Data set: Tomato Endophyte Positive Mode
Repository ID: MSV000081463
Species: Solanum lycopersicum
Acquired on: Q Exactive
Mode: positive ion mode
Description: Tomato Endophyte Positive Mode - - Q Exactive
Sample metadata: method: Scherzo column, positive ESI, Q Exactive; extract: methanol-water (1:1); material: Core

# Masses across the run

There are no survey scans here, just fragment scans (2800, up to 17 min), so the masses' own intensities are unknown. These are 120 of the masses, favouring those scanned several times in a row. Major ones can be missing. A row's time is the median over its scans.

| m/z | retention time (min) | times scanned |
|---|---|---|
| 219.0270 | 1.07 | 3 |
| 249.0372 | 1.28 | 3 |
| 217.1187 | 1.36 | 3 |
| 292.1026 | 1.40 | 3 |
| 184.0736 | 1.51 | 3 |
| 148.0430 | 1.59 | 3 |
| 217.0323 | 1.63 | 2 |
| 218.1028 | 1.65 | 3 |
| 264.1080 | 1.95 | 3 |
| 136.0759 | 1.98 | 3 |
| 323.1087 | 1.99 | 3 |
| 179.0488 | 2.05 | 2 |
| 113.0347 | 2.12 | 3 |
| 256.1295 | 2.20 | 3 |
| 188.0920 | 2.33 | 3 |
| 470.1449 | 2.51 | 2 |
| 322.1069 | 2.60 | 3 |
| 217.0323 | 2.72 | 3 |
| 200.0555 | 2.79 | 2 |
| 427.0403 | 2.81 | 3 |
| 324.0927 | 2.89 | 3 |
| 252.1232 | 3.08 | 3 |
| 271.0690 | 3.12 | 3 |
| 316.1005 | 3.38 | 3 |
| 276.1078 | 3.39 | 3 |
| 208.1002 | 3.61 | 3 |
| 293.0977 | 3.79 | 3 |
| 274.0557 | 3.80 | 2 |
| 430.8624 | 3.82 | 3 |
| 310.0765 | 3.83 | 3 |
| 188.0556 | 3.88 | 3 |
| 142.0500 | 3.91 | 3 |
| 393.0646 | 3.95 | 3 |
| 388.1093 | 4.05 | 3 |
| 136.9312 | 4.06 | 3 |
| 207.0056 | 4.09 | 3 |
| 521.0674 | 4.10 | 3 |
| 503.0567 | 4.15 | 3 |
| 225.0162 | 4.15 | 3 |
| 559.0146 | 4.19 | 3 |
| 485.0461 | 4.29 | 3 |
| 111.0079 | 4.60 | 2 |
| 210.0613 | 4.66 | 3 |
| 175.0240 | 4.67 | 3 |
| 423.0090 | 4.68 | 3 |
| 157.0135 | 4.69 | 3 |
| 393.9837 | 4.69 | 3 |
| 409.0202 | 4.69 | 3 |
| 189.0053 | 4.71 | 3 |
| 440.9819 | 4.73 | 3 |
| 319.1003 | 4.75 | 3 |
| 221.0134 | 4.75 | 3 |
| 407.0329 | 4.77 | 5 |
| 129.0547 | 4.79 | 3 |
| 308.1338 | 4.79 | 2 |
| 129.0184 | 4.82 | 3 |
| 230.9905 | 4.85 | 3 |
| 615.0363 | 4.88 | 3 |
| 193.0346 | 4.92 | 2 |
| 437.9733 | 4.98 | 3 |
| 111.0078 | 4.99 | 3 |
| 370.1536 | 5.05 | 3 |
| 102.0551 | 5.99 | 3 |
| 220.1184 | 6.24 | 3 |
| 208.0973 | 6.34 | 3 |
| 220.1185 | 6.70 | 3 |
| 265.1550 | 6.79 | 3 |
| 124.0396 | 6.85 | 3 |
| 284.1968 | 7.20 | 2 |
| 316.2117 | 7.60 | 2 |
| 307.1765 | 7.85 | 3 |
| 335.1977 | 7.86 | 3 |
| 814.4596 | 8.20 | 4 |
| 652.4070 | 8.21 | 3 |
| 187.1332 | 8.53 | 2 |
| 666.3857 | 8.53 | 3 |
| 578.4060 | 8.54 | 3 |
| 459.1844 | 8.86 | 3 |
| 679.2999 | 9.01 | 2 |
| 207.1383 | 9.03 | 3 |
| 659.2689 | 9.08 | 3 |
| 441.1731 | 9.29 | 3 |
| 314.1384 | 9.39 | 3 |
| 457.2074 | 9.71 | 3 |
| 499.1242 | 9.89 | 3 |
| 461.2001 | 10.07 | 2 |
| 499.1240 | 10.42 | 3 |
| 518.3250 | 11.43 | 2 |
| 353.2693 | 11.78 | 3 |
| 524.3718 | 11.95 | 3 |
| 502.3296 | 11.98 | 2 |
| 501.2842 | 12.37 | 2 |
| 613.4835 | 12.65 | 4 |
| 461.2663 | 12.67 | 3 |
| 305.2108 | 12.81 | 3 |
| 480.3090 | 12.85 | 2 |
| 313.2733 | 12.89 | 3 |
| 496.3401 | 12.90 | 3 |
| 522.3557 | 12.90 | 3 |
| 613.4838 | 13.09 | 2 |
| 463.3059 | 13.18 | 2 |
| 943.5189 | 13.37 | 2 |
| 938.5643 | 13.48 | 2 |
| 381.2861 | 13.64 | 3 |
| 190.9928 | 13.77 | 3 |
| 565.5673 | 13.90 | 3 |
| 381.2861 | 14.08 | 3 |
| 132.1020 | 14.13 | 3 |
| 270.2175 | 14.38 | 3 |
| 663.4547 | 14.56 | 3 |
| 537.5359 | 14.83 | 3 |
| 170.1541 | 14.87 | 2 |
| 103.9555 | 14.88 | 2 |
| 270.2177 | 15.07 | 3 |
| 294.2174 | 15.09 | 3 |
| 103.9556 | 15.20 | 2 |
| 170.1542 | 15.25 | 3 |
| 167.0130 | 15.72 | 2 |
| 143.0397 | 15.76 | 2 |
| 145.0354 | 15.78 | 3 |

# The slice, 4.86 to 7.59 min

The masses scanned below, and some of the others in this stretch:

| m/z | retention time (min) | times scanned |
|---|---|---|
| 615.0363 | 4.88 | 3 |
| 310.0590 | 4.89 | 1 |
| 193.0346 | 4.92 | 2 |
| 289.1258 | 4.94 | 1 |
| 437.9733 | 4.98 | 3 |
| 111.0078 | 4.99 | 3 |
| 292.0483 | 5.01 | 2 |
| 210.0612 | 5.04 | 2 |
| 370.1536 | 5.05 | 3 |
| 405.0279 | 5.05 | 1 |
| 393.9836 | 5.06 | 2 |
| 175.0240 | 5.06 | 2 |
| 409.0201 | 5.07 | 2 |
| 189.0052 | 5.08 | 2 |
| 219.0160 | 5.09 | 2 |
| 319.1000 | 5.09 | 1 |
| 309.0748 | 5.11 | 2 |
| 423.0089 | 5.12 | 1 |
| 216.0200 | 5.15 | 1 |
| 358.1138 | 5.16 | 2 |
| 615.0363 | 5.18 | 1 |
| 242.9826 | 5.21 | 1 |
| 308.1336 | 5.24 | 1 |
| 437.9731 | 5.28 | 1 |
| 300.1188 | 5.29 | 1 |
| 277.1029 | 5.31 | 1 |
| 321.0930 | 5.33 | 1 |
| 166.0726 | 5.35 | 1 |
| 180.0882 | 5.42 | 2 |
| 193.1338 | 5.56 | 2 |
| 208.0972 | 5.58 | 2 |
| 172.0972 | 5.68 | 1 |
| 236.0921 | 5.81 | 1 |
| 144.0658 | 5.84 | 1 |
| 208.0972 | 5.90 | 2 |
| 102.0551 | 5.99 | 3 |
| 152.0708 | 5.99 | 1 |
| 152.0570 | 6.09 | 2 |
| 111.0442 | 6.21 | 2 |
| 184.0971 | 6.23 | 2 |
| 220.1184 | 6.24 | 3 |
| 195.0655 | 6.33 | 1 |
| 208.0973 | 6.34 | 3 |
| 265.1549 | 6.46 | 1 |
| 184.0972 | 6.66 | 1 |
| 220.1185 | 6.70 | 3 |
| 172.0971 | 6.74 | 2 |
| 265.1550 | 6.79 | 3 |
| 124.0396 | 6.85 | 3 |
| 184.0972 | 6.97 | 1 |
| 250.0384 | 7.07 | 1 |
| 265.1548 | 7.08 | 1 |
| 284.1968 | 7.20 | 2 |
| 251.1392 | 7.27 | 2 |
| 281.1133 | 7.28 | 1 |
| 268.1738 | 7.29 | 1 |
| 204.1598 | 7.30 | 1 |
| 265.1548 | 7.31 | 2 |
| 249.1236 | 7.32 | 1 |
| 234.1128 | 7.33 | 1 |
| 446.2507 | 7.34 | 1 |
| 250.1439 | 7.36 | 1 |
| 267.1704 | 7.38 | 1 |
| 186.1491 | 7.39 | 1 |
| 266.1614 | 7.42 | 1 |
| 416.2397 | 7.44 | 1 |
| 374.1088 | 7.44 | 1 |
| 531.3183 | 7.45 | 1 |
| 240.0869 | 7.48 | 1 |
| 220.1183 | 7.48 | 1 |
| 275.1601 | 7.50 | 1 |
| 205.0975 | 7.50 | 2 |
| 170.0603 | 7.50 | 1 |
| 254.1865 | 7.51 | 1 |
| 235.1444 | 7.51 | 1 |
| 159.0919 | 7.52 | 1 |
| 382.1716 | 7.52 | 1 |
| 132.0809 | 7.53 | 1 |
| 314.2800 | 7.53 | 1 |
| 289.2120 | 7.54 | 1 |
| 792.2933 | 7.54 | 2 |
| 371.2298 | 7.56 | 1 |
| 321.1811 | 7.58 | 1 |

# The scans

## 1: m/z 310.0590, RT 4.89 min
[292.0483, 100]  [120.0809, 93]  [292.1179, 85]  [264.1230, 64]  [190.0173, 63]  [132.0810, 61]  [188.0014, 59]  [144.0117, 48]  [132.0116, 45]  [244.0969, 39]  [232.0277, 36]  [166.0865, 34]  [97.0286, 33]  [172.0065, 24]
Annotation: Best ion formula, uncertain: C10H16NO8S+. This ion alone may not settle the call. Estimated probability 0.78.
Peak assignments: 97.0286 C5H5O2+; 120.0809 C8H10N+; 132.0116 C4H6NO2S+; 132.0810 C9H10N+; 144.0117 C5H6NO2S+; 166.0865 C9H12NO2+; 172.0065 C6H6NO3S+; 188.0014 C6H6NO4S+; 190.0173 C6H8NO4S+; 232.0277 C8H10NO5S+ loss of C2H6O3; 292.0483 C10H14NO7S+ loss of H2O

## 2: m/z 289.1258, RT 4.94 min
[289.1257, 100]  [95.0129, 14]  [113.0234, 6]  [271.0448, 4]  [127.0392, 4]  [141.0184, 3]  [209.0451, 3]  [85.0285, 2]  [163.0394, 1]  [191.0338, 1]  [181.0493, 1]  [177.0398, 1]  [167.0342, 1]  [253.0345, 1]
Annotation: Fragments with one fitting formula: 95.0129 C5H3O2+, 85.0285 C4H5O2+. Tentative formulas, best first: C11H22NaO7+ 0.35. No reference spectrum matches.

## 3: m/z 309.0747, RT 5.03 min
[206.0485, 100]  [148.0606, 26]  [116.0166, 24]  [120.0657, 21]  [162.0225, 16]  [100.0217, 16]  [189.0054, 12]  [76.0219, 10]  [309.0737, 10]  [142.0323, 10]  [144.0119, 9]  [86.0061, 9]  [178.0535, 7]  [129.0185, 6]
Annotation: Fragments with one fitting formula: 120.0657 C4H10NO3+. Tentative formulas, best first: C10H17N2O7S+ 0.11. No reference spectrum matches.

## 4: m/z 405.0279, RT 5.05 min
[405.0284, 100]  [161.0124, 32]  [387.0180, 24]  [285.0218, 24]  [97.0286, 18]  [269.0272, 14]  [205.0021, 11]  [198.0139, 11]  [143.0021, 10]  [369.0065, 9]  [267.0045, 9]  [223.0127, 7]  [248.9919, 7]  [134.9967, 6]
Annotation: Losses from the precursor: H2O to 387.0180, 2 H2O to 369.0065. Fragments with one fitting formula: 97.0286 C5H5O2+. No formula scored well. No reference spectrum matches.

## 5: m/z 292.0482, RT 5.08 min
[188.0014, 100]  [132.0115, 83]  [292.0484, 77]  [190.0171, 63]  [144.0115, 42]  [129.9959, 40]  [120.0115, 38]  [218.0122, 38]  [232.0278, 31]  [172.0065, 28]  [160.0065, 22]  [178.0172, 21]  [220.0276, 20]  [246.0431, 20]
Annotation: Best ion formula, uncertain: C10H14NO7S+. Estimated probability 0.89.
Peak assignments: 120.0115 C3H6NO2S+; 129.9959 C4H4NO2S+; 132.0115 C4H6NO2S+; 144.0115 C5H6NO2S+; 160.0065 C5H6NO3S+; 172.0065 C6H6NO3S+; 178.0172 C5H8NO4S+; 188.0014 C6H6NO4S+; 190.0171 C6H8NO4S+; 218.0122 C7H8NO5S+ loss of C3H6O2; 220.0276 C7H10NO5S+ loss of C3H4O2; 232.0278 C8H10NO5S+ loss of C2H4O2; 246.0431 C9H12NO5S+ loss of CH2O2; 292.0484 C10H14NO7S+ precursor

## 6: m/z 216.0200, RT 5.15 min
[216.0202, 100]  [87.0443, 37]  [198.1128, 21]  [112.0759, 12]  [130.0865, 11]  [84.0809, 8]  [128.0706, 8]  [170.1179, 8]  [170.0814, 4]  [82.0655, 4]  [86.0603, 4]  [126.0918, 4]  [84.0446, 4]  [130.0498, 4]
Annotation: No formula scored well. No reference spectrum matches.

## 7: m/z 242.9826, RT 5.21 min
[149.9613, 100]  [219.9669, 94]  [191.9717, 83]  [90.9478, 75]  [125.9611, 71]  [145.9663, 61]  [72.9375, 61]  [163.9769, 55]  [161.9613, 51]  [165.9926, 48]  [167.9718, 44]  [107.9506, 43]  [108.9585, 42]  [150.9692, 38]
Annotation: Reads as inorganic or metal-containing ion. Estimated probability 0.80.

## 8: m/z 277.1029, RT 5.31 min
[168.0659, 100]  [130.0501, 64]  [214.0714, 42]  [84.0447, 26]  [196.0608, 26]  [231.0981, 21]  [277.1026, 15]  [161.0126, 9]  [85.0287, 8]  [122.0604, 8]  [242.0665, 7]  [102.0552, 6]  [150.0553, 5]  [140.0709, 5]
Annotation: Likely 2-[(4-amino-1-carboxy-4-oxobutyl)amino]pentanedioic acid, NC(=O)CCC(NC(CCC(=O)O)C(=O)O)C(=O)O or a close isomer (C10H16N2O7, [M+H]+). Estimated probability 0.77.
Peak assignments: 84.0447 C4H6NO+; 85.0287 C4H5O2+; 102.0552 C4H8NO2+; 122.0604 C7H8NO+; 130.0501 C5H8NO3+; 140.0709 C7H10NO2+; 150.0553 C8H8NO2+; 168.0659 C8H10NO3+; 196.0608 C9H10NO4+; 214.0714 C9H12NO5+ loss of CH5NO2; 231.0981 C9H15N2O5+ loss of CH2O2; 242.0665 C10H12NO6+ loss of H2O + NH3; 277.1026 C10H17N2O7+ precursor
Ranked candidates for C10H16N2O7 [M+H]+: 2-[(4-amino-1-carboxy-4-oxobutyl)amino]pentanedioic acid, NC(=O)CCC(NC(CCC(=O)O)C(=O)O)C(=O)O 0.34; none of these 0.66

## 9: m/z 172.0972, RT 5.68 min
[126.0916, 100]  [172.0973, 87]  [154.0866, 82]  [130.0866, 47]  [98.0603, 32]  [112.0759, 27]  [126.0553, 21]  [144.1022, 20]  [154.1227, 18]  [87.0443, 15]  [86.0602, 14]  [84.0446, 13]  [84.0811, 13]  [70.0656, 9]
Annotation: Likely formula C8H13NO3 ([M+H]+, ion C8H14NO3+). Estimated probability 0.72.
Peak assignments: 70.0656 C4H8N+; 84.0446 C4H6NO+ loss of C4H8O2; 84.0811 C5H10N+ loss of C3H4O3; 86.0602 C4H8NO+ loss of C4H6O2; 87.0443 C4H7O2+ loss of C4H7NO; 98.0603 C5H8NO+ loss of C3H6O2; 112.0759 C6H10NO+ loss of C2H4O2; 126.0553 C6H8NO2+ loss of C2H6O; 126.0916 C7H12NO+ loss of CH2O2; 130.0866 C6H12NO2+ loss of C2H2O; 144.1022 C7H14NO2+ loss of CO; 154.0866 C8H12NO2+ loss of H2O; 172.0973 C8H14NO3+ precursor

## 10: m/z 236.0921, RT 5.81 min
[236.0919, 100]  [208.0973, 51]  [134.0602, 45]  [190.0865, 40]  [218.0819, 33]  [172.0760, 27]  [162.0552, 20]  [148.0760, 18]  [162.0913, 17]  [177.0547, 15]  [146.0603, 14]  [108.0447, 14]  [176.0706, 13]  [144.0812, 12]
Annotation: Ion formula C12H14NO4+; adduct and structure open. Estimated probability 0.99.
Peak assignments: 108.0447 C6H6NO+; 134.0602 C8H8NO+; 144.0812 C10H10N+ loss of C2H4O4; 146.0603 C9H8NO+ loss of C3H6O3; 148.0760 C9H10NO+ loss of C3H4O3; 162.0552 C9H8NO2+ loss of C3H6O2; 162.0913 C10H12NO+ loss of C2H2O3; 172.0760 C11H10NO+ loss of CH2O2 + H2O; 176.0706 C10H10NO2+ loss of C2H4O2; 177.0547 C10H9O3+ loss of C2H5NO; 190.0865 C11H12NO2+ loss of CH2O2; 208.0973 C11H14NO3+ loss of CO; 218.0819 C12H12NO3+ loss of H2O; 236.0919 C12H14NO4+ precursor

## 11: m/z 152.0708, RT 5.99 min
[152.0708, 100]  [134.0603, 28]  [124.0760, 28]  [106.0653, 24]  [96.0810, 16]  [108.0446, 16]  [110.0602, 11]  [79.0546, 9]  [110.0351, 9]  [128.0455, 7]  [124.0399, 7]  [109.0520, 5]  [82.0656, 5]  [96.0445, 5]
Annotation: Ion formula C8H10NO2+; adduct and structure open. Estimated probability 1.00.
Peak assignments: 79.0546 C6H7+ loss of C2H3NO2; 82.0656 C5H8N+ loss of C3H2O2; 96.0445 C5H6NO+ loss of C3H4O; 96.0810 C6H10N+ loss of C2O2; 106.0653 C7H8N+ loss of CH2O2; 108.0446 C6H6NO+ loss of C2H4O; 109.0520 C6H7NO+•; 110.0602 C6H8NO+ loss of C2H2O; 124.0399 C6H6NO2+ loss of C2H4; 124.0760 C7H10NO+ loss of CO; 134.0603 C8H8NO+ loss of H2O; 152.0708 C8H10NO2+ precursor

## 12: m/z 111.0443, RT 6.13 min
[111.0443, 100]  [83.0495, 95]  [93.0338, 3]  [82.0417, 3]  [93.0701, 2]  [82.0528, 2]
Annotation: Ion formula C6H7O2+; adduct and structure open. Estimated probability 1.00.
Peak assignments: 83.0495 C5H7O+ loss of CO; 111.0443 C6H7O2+ precursor

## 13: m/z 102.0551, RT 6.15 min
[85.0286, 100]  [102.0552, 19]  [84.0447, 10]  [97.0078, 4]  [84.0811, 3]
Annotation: Likely formula C4H7NO2 ([M+H]+, ion C4H8NO2+). Estimated probability 0.88.
Peak assignments: 84.0447 C4H6NO+ loss of H2O; 85.0286 C4H5O2+ loss of NH3; 102.0552 C4H8NO2+ precursor
Ranked candidates for C4H7NO2 [M+H]+: Acetoacetamide, CC(=O)CC(N)=O 0.16; 4-aminobut-2-enoic acid, NCC=CC(=O)O 0.06; 5-aminooxolan-2-one, NC1CCC(=O)O1 0.04; O=C1CCC(O)N1 0.04; 4-oxobutanamide, NC(=O)CCC=O 0.03; none of these 0.67

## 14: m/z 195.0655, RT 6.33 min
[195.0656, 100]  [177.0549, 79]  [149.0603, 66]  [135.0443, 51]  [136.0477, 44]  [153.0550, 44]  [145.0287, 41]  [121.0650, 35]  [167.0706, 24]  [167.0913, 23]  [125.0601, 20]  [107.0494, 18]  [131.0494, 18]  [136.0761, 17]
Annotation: Likely formula C10H10O4 ([M+H]+, ion C10H11O4+). Estimated probability 0.83.
Peak assignments: 107.0494 C7H7O+ loss of C3H4O3; 121.0650 C8H9O+ loss of C2H2O3; 125.0601 C7H9O2+ loss of C3H2O2; 131.0494 C9H7O+ loss of CH2O2 + H2O; 135.0443 C8H7O2+ loss of C2H4O2; 145.0287 C9H5O2+; 149.0603 C9H9O2+ loss of CH2O2; 153.0550 C8H9O3+ loss of C2H2O; 167.0706 C9H11O3+ loss of CO; 177.0549 C10H9O3+ loss of H2O; 195.0656 C10H11O4+ precursor

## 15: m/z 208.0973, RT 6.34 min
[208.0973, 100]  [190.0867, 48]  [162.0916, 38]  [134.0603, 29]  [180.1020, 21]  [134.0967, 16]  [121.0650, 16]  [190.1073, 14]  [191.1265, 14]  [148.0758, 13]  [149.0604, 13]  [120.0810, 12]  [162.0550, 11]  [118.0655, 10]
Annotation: Ion formula C11H14NO3+; adduct and structure open. Estimated probability 1.00.
Peak assignments: 118.0655 C8H8N+ loss of C3H6O3; 120.0810 C8H10N+ loss of C3H4O3; 121.0650 C8H9O+ loss of C3H5NO2; 134.0603 C8H8NO+ loss of C3H6O2; 134.0967 C9H12N+ loss of C2H2O3; 148.0758 C9H10NO+ loss of C2H4O2; 149.0604 C9H9O2+ loss of C2H5NO; 162.0550 C9H8NO2+ loss of C2H6O; 162.0916 C10H12NO+ loss of CH2O2; 180.1020 C10H14NO2+ loss of CO; 190.0867 C11H12NO2+ loss of H2O; 208.0973 C11H14NO3+ precursor

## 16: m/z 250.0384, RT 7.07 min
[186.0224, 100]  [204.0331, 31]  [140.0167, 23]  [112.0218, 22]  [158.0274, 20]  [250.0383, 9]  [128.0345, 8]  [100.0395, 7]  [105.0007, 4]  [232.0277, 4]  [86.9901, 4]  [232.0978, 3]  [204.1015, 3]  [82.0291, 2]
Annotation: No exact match. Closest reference: a known compound, O=C(O)CCC(NC(CS)C(=O)O)C(=O)O ([M+H]+ 252.0536), shifted by -2.0157 (-H2). Formula C8H11NO6S, [M+H]+. Probably two fewer hydrogens (one more ring or double bond); the site is not known. The scaffold is a hypothesis.
Peak assignments: 82.0291 C4H4NO+; 86.9901 C3H3OS+; 100.0395 C4H6NO2+; 105.0007 C3H5O2S+; 112.0218 C5H6NS+; 128.0345 C5H6NO3+; 140.0167 C6H6NOS+; 158.0274 C6H8NO2S+ loss of C2H4O4; 186.0224 C7H8NO3S+ loss of CH2O2 + H2O; 204.0331 C7H10NO4S+ loss of CH2O2; 232.0277 C8H10NO5S+ loss of H2O; 250.0383 C8H12NO6S+ precursor

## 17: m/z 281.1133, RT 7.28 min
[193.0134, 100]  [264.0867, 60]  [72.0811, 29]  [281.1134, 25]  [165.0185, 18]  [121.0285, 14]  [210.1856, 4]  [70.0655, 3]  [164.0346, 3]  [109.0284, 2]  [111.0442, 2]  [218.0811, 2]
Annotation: Likely formula C13H16N2O5 ([M+H]+, ion C13H17N2O5+). Estimated probability 0.99. Likely class: Benzene and substituted derivatives.
Peak assignments: 72.0811 C4H10N+; 121.0285 C7H5O2+; 165.0185 C8H5O4+; 193.0134 C9H5O5+ loss of C4H12N2; 264.0867 C13H14NO5+ loss of NH3; 281.1134 C13H17N2O5+ precursor
Ranked candidates for C13H16N2O5 [M+H]+: NCCCCNC(=O)c1cc(C(=O)O)cc(C(=O)O)c1 (in silico) 0.15; NCCCCNC(=O)c1c(O)cc(=O)c(O)cc1C=O (in silico) 0.03; none of these 0.82

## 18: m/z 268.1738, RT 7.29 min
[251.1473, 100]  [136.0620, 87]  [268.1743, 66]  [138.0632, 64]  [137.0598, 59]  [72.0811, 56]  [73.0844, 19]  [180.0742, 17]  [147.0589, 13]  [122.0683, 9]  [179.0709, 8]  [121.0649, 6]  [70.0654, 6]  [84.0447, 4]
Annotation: Ion formula C14H23N2O3+; adduct and structure open. What was isolated is the M+1 isotope of that ion.

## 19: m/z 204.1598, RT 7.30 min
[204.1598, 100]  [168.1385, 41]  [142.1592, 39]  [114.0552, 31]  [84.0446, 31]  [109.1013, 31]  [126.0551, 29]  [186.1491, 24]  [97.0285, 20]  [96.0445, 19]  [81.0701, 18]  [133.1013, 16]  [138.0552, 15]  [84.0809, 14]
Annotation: Ion formula C10H22NO3+; adduct and structure open. Estimated probability 0.99.
Peak assignments: 81.0701 C6H9+; 84.0446 C4H6NO+; 84.0809 C5H10N+; 96.0445 C5H6NO+; 97.0285 C5H5O2+; 109.1013 C8H13+; 133.1013 C10H13+; 142.1592 C9H20N+ loss of CH2O3; 168.1385 C10H18NO+ loss of 2 H2O; 186.1491 C10H20NO2+ loss of H2O; 204.1598 C10H22NO3+ precursor

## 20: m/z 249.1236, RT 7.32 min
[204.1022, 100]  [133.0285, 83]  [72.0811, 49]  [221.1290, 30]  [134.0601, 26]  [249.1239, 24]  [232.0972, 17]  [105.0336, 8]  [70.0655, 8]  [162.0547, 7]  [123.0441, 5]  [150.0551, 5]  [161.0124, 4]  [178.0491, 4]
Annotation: Ion formula C13H17N2O3+; adduct and structure open. Estimated probability 0.98.
Peak assignments: 70.0655 C4H8N+; 72.0811 C4H10N+; 105.0336 C7H5O+; 123.0441 C7H7O2+; 133.0285 C8H5O2+; 134.0601 C8H8NO+; 150.0551 C8H8NO2+ loss of C5H9NO; 162.0547 C9H8NO2+ loss of C4H9NO; 204.1022 C12H14NO2+ loss of CH3NO; 221.1290 C12H17N2O2+ loss of CO; 232.0972 C13H14NO3+ loss of NH3; 249.1239 C13H17N2O3+ precursor
Ranked candidates for C13H16N2O3 [M+H]+: NCCCCNC(=O)C=CC1=CC(=O)C(=O)C=C1 (in silico) 0.17; none of these 0.83

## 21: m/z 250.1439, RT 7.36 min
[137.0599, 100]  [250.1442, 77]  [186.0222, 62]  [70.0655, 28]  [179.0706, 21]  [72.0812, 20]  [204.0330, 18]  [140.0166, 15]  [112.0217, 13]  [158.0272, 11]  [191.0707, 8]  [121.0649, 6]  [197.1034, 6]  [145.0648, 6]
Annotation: Best ion formula, uncertain: C14H20NO3+. Estimated probability 0.53.
Peak assignments: 70.0655 C4H8N+; 72.0812 C4H10N+; 121.0649 C8H9O+; 137.0599 C8H9O2+; 145.0648 C10H9O+; 179.0706 C10H11O3+ loss of C4H9N; 191.0707 C11H11O3+ loss of C3H9N; 250.1442 C14H20NO3+ precursor

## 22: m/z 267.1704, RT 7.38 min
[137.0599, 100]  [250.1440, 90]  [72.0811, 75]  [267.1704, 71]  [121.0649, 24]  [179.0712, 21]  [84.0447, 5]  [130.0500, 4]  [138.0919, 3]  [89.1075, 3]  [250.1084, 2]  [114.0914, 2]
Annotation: Likely formula C14H22N2O3 ([M+H]+, ion C14H23N2O3+). Estimated probability 0.99. Likely class: Phenols.
Peak assignments: 72.0811 C4H10N+; 84.0447 C4H6NO+; 121.0649 C8H9O+; 137.0599 C8H9O2+; 179.0712 C10H11O3+ loss of C4H12N2; 250.1440 C14H20NO3+ loss of NH3; 267.1704 C14H23N2O3+ precursor
Ranked candidates for C14H22N2O3 [M+H]+: COc1cc(CCC(=O)NCCCCN)ccc1O 0.59; none of these 0.41

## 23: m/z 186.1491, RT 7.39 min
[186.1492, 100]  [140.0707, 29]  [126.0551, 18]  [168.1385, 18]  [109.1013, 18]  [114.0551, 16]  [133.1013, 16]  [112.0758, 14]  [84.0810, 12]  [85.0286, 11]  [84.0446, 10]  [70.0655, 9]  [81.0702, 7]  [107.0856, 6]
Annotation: Likely formula C10H19NO2 ([M+H]+, ion C10H20NO2+). Estimated probability 0.83.
Peak assignments: 70.0655 C4H8N+; 81.0702 C6H9+; 84.0446 C4H6NO+; 84.0810 C5H10N+; 85.0286 C4H5O2+; 107.0856 C8H11+; 109.1013 C8H13+ loss of C2H7NO2; 112.0758 C6H10NO+ loss of C4H10O; 114.0551 C5H8NO2+ loss of C5H12; 133.1013 C10H13+ loss of 2 H2O + NH3; 168.1385 C10H18NO+ loss of H2O; 186.1492 C10H20NO2+ precursor
Ranked candidates for C10H19NO2 [M+H]+: Atagabalin, CC1CC(CN)(CC(=O)O)CC1C 0.27; 10-aminodec-4-enoic acid, NCCCCCC=CCCC(=O)O 0.17; none of these 0.56

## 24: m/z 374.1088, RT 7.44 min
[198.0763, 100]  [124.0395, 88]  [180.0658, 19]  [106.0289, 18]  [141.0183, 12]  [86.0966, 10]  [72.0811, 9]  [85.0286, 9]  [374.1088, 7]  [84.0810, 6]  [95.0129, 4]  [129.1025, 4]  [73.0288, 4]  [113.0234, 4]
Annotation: Ion formula C15H20NO10+; adduct and structure open. Estimated probability 1.00.
Peak assignments: 72.0811 C4H10N+; 84.0810 C5H10N+; 85.0286 C4H5O2+; 86.0966 C5H12N+; 95.0129 C5H3O2+; 106.0289 C6H4NO+; 124.0395 C6H6NO2+; 141.0183 C6H5O4+; 180.0658 C9H10NO3+; 198.0763 C9H12NO4+; 374.1088 C15H20NO10+ precursor

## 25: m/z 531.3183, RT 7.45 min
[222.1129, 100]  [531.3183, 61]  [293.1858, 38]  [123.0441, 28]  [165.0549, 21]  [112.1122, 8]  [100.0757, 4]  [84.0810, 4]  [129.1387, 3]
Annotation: Tentatively Kukoamine A, O=C(CCc1ccc(O)c(O)c1)NCCCNCCCCNCCCNC(=O)CCc1ccc(O)c(O)c1 (C28H42N4O6, [M+H]+). Estimated probability 0.70. Likely class: Phenols.
Peak assignments: 84.0810 C5H10N+; 100.0757 C5H10NO+; 112.1122 C7H14N+; 123.0441 C7H7O2+; 165.0549 C9H9O3+; 222.1129 C12H16NO3+; 293.1858 C16H25N2O3+; 531.3183 C28H43N4O6+ precursor
Ranked candidates for C28H42N4O6 [M+H]+: Kukoamine A, O=C(CCc1ccc(O)c(O)c1)NCCCNCCCCNCCCNC(=O)CCc1ccc(O)c(O)c1 0.70; Kukoamine B, NCCCN(CCCCNCCCNC(=O)CCc1ccc(O)c(O)c1)C(=O)CCc1ccc(O)c(O)c1 0.14; none of these 0.16

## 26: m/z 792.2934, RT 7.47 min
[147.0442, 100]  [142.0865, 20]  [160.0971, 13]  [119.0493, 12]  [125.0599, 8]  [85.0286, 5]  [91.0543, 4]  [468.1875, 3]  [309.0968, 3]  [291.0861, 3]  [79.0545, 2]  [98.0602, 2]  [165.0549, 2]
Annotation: Likely formula C34H49NO20 ([M+H]+, ion C34H50NO20+). Estimated probability 0.70.
Peak assignments: 85.0286 C4H5O2+; 119.0493 C8H7O+; 125.0599 C7H9O2+; 142.0865 C7H12NO2+; 147.0442 C9H7O2+; 160.0971 C7H14NO3+

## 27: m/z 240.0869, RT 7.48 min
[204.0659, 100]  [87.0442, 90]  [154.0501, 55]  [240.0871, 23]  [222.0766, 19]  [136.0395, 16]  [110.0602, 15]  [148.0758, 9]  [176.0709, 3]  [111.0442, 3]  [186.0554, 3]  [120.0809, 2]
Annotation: Likely formula C11H13NO5 ([M+H]+, ion C11H14NO5+). Estimated probability 1.00. Likely class: Carboxylic acids and derivatives.
Peak assignments: 87.0442 C4H7O2+; 110.0602 C6H8NO+; 136.0395 C7H6NO2+; 148.0758 C9H10NO+ loss of C2H4O4; 154.0501 C7H8NO3+ loss of C4H6O2; 204.0659 C11H10NO3+ loss of 2 H2O; 222.0766 C11H12NO4+ loss of H2O; 240.0871 C11H14NO5+ precursor
Ranked candidates for C11H13NO5 [M+H]+: O=C(O)CCCNc1cc(C(=O)O)ccc1O (in silico) 0.13; Nc1ccc(C(=O)O)cc1OCCCC(=O)O (in silico) 0.04; none of these 0.83

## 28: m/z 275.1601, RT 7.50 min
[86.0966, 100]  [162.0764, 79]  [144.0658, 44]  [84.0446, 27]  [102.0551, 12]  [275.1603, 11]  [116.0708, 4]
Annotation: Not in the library, but it fragments like Leu-Glu (CC(C)CC(N)C(=O)NC(CCC(=O)O)C(=O)O) offset by +14.0157 = +CH2. Formula C12H22N2O5, [M+H]+. Suggests one more CH2 (methylated form or homolog). Treat the relationship as a lead only.
Peak assignments: 84.0446 C4H6NO+; 86.0966 C5H12N+; 102.0551 C4H8NO2+; 116.0708 C5H10NO2+; 144.0658 C6H10NO3+; 162.0764 C6H12NO4+; 275.1603 C12H23N2O5+ precursor

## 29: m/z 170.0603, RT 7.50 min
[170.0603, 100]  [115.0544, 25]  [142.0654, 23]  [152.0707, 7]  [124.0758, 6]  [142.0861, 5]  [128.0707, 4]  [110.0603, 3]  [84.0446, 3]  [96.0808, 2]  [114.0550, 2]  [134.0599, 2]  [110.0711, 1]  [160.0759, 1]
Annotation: Ion formula C11H8NO+; adduct and structure open. Estimated probability 1.00.
Peak assignments: 115.0544 C9H7+ loss of C2HNO; 142.0654 C10H8N+ loss of CO; 170.0603 C11H8NO+ precursor

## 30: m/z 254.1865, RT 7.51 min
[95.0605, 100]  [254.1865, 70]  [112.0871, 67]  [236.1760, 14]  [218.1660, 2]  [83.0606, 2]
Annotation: Likely formula C13H23N3O2 ([M+H]+, ion C13H24N3O2+). Estimated probability 0.99. Likely class: Fatty Acyls.
Peak assignments: 95.0605 C5H7N2+; 112.0871 C5H10N3+; 236.1760 C13H22N3O+ loss of H2O; 254.1865 C13H24N3O2+ precursor
Ranked candidates for C13H23N3O2 [M+H]+: CCCCCC(O)CC(=O)NCCc1cnc[nH]1 (in silico) 0.13; none of these 0.87

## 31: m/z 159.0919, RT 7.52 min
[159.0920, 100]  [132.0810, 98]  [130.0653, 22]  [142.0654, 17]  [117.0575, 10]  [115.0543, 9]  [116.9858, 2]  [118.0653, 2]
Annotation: Likely formula C10H10N2 ([M+H]+, ion C10H11N2+). Estimated probability 0.81.
Peak assignments: 115.0543 C9H7+ loss of CH4N2; 117.0575 C8H7N+•; 130.0653 C9H8N+ loss of CH3N; 132.0810 C9H10N+ loss of HCN; 142.0654 C10H8N+ loss of NH3; 159.0920 C10H11N2+ precursor
Ranked candidates for C10H10N2 [M+H]+: 1,2,3,4-tetrahydropyrrolo[2,3-b]indole, c1ccc2c3c([nH]c2c1)NCC3 0.15; none of these 0.85

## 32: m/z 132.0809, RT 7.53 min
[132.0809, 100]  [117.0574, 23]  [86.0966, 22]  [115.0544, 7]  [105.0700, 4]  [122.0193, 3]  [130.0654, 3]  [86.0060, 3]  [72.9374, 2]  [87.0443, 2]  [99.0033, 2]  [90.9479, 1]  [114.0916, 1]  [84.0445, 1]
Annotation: Ion formula C9H10N+; adduct and structure open. Estimated probability 1.00. Likely class: Indoles and derivatives.
Peak assignments: 105.0700 C8H9+ loss of HCN; 115.0544 C9H7+ loss of NH3; 117.0574 C8H7N+•; 132.0809 C9H10N+ precursor

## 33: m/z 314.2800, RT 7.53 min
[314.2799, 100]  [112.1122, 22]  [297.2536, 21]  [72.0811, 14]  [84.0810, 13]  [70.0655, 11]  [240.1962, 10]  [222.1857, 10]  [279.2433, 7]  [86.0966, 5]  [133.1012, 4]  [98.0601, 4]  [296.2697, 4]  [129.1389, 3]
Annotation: Level 3: related to the [M+H]+ ion of 3-hydroxydecanoyl spermidine, CCCCCCCC(O)CC(=O)NCCCCNCCCN, with -H2 (-2.0157 Da). Ion C17H36N3O2+, neutral C17H35N3O2. Treat the relationship as a lead only.
Peak assignments: 70.0655 C4H8N+; 72.0811 C4H10N+; 84.0810 C5H10N+; 98.0601 C5H8NO+; 112.1122 C7H14N+; 129.1389 C7H17N2+; 133.1012 C10H13+; 222.1857 C14H24NO+; 240.1962 C14H26NO2+ loss of C3H10N2; 279.2433 C17H31N2O+ loss of H2O + NH3; 296.2697 C17H34N3O+ loss of H2O; 297.2536 C17H33N2O2+ loss of NH3; 314.2799 C17H36N3O2+ precursor

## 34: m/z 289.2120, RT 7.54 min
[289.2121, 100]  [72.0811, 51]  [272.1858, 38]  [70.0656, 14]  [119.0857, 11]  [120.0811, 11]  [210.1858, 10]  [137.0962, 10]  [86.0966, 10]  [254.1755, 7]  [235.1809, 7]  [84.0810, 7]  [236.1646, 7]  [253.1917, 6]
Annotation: Best ion formula, uncertain: C14H29N2O4+. Estimated probability 0.89.
Peak assignments: 70.0656 C4H8N+; 72.0811 C4H10N+; 84.0810 C5H10N+; 86.0966 C5H12N+; 119.0857 C9H11+; 120.0811 C8H10N+; 137.0962 C9H13O+; 210.1858 C13H24NO+ loss of CH5NO3; 235.1809 C14H23N2O+ loss of 3 H2O; 236.1646 C14H22NO2+ loss of 2 H2O + NH3; 253.1917 C14H25N2O2+ loss of 2 H2O; 254.1755 C14H24NO3+ loss of H2O + NH3; 272.1858 C14H26NO4+ loss of NH3; 289.2121 C14H29N2O4+ precursor

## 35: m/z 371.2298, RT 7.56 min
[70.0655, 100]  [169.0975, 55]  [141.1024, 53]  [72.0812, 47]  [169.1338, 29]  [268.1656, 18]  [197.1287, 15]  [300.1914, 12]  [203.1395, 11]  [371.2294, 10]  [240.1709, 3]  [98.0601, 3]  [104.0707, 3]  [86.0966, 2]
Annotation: Likely formula C17H30N4O5 ([M+H]+, ion C17H31N4O5+). Estimated probability 0.94. Likely class: Polypeptides.
Peak assignments: 70.0655 C4H8N+; 72.0812 C4H10N+; 141.1024 C7H13N2O+; 169.0975 C8H13N2O2+; 169.1338 C9H17N2O+; 197.1287 C10H17N2O2+; 203.1395 C9H19N2O3+; 268.1656 C13H22N3O3+; 300.1914 C14H26N3O4+ loss of C3H5NO; 371.2294 C17H31N4O5+ precursor
Ranked candidates for C17H30N4O5 [M+H]+: COC(=O)C(C)NC(=O)C(NC(=O)C1CCCN1C(=O)C(C)N)C(C)C (in silico) 0.13; none of these 0.87

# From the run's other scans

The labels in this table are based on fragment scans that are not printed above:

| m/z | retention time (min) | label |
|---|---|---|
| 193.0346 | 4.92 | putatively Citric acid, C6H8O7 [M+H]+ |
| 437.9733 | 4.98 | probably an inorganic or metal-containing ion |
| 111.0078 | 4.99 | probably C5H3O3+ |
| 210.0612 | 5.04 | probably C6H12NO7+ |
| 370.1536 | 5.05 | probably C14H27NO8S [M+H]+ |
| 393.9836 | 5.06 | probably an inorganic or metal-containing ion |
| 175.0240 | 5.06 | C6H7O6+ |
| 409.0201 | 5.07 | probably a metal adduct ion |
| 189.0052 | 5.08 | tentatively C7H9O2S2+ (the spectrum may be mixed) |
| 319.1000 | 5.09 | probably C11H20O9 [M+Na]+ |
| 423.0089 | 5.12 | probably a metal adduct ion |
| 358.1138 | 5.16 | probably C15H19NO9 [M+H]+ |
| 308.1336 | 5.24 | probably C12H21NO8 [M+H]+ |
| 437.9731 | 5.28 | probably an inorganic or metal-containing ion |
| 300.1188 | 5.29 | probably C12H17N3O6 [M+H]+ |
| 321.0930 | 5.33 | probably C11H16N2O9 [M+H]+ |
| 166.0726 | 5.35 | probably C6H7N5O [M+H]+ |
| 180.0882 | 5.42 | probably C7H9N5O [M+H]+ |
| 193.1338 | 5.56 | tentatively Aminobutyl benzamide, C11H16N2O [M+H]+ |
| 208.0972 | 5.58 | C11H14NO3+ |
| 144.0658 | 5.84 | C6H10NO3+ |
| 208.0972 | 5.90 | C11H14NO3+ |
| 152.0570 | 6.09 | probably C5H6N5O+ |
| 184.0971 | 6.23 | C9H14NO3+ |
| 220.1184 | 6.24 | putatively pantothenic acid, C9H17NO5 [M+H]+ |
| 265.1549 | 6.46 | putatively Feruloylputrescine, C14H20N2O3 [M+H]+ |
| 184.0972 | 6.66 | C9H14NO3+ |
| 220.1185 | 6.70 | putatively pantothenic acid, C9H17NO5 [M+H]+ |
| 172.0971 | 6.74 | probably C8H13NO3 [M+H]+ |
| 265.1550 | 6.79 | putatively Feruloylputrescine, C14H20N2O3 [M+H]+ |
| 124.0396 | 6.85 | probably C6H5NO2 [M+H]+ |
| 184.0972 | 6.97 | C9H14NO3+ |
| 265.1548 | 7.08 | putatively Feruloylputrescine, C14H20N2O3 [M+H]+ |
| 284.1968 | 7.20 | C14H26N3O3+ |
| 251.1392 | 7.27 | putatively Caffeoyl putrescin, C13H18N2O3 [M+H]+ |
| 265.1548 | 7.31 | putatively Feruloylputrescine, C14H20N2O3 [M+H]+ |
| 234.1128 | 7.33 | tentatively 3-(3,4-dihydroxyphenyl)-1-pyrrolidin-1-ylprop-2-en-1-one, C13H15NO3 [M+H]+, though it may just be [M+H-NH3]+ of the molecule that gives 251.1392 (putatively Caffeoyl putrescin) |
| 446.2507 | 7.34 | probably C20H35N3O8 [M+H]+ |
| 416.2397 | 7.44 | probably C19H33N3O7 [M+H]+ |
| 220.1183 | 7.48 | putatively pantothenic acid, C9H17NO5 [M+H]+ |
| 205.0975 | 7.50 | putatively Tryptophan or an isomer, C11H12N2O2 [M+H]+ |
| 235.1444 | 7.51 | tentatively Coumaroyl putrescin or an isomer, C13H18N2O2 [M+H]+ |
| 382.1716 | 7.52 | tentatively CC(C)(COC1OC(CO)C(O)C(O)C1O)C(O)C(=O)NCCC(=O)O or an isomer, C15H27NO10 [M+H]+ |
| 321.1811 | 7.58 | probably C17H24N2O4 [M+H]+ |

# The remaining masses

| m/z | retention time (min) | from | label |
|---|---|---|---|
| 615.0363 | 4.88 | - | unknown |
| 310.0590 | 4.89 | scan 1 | tentatively C10H16NO8S+ |
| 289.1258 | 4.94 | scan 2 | unknown |
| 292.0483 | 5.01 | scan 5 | tentatively C10H14NO7S+ |
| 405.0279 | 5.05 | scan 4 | unknown |
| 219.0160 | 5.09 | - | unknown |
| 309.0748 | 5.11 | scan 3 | unknown |
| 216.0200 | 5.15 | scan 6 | unknown |
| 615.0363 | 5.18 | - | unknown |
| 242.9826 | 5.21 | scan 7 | probably an inorganic or metal-containing ion |
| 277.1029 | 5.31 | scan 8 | likely 2-[(4-amino-1-carboxy-4-oxobutyl)amino]pentanedioic acid or an isomer, C10H16N2O7 [M+H]+ |
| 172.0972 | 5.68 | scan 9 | probably C8H13NO3 [M+H]+ |
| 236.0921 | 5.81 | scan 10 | C12H14NO4+ |
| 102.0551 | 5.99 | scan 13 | probably C4H7NO2 [M+H]+ |
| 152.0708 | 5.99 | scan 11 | C8H10NO2+ |
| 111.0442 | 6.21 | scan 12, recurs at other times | C6H7O2+ (perhaps background, or a peak's tail) |
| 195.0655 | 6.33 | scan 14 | probably C10H10O4 [M+H]+ |
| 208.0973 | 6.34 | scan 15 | C11H14NO3+ |
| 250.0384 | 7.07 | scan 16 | probably C8H11NO6S [M+H]+ |
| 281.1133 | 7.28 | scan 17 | probably C13H16N2O5 [M+H]+ |
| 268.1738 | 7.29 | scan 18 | perhaps an isotope peak of C14H23N2O3+ |
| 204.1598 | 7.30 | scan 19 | C10H22NO3+ |
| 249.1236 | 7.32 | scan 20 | C13H17N2O3+ |
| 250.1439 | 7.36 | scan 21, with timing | probably [M+H-NH3]+ of the molecule that gives 267.1704 (C14H22N2O3) |
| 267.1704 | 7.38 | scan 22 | probably C14H22N2O3 [M+H]+ |
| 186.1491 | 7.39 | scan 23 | probably C10H19NO2 [M+H]+ |
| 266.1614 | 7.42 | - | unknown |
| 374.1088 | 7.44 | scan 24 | C15H20NO10+ |
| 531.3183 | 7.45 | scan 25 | tentatively Kukoamine A, C28H42N4O6 [M+H]+ |
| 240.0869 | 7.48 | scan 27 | probably C11H13NO5 [M+H]+ |
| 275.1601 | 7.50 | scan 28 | probably C12H22N2O5 [M+H]+ |
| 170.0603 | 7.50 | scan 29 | C11H8NO+ |
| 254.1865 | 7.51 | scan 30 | probably C13H23N3O2 [M+H]+ |
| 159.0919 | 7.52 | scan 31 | probably C10H10N2 [M+H]+ |
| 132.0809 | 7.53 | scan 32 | C9H10N+ |
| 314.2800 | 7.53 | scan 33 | probably C17H35N3O2 [M+H]+ |
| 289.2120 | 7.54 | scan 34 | tentatively C14H29N2O4+ |
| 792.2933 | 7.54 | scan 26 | probably C34H49NO20 [M+H]+ |
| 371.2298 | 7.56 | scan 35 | probably C17H30N4O5 [M+H]+ |

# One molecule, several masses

- At 7.38 min, 2 masses probably come from one molecule, C14H22N2O3: 267.1704 [M+H]+ and 250.1439 [M+H-NH3]+.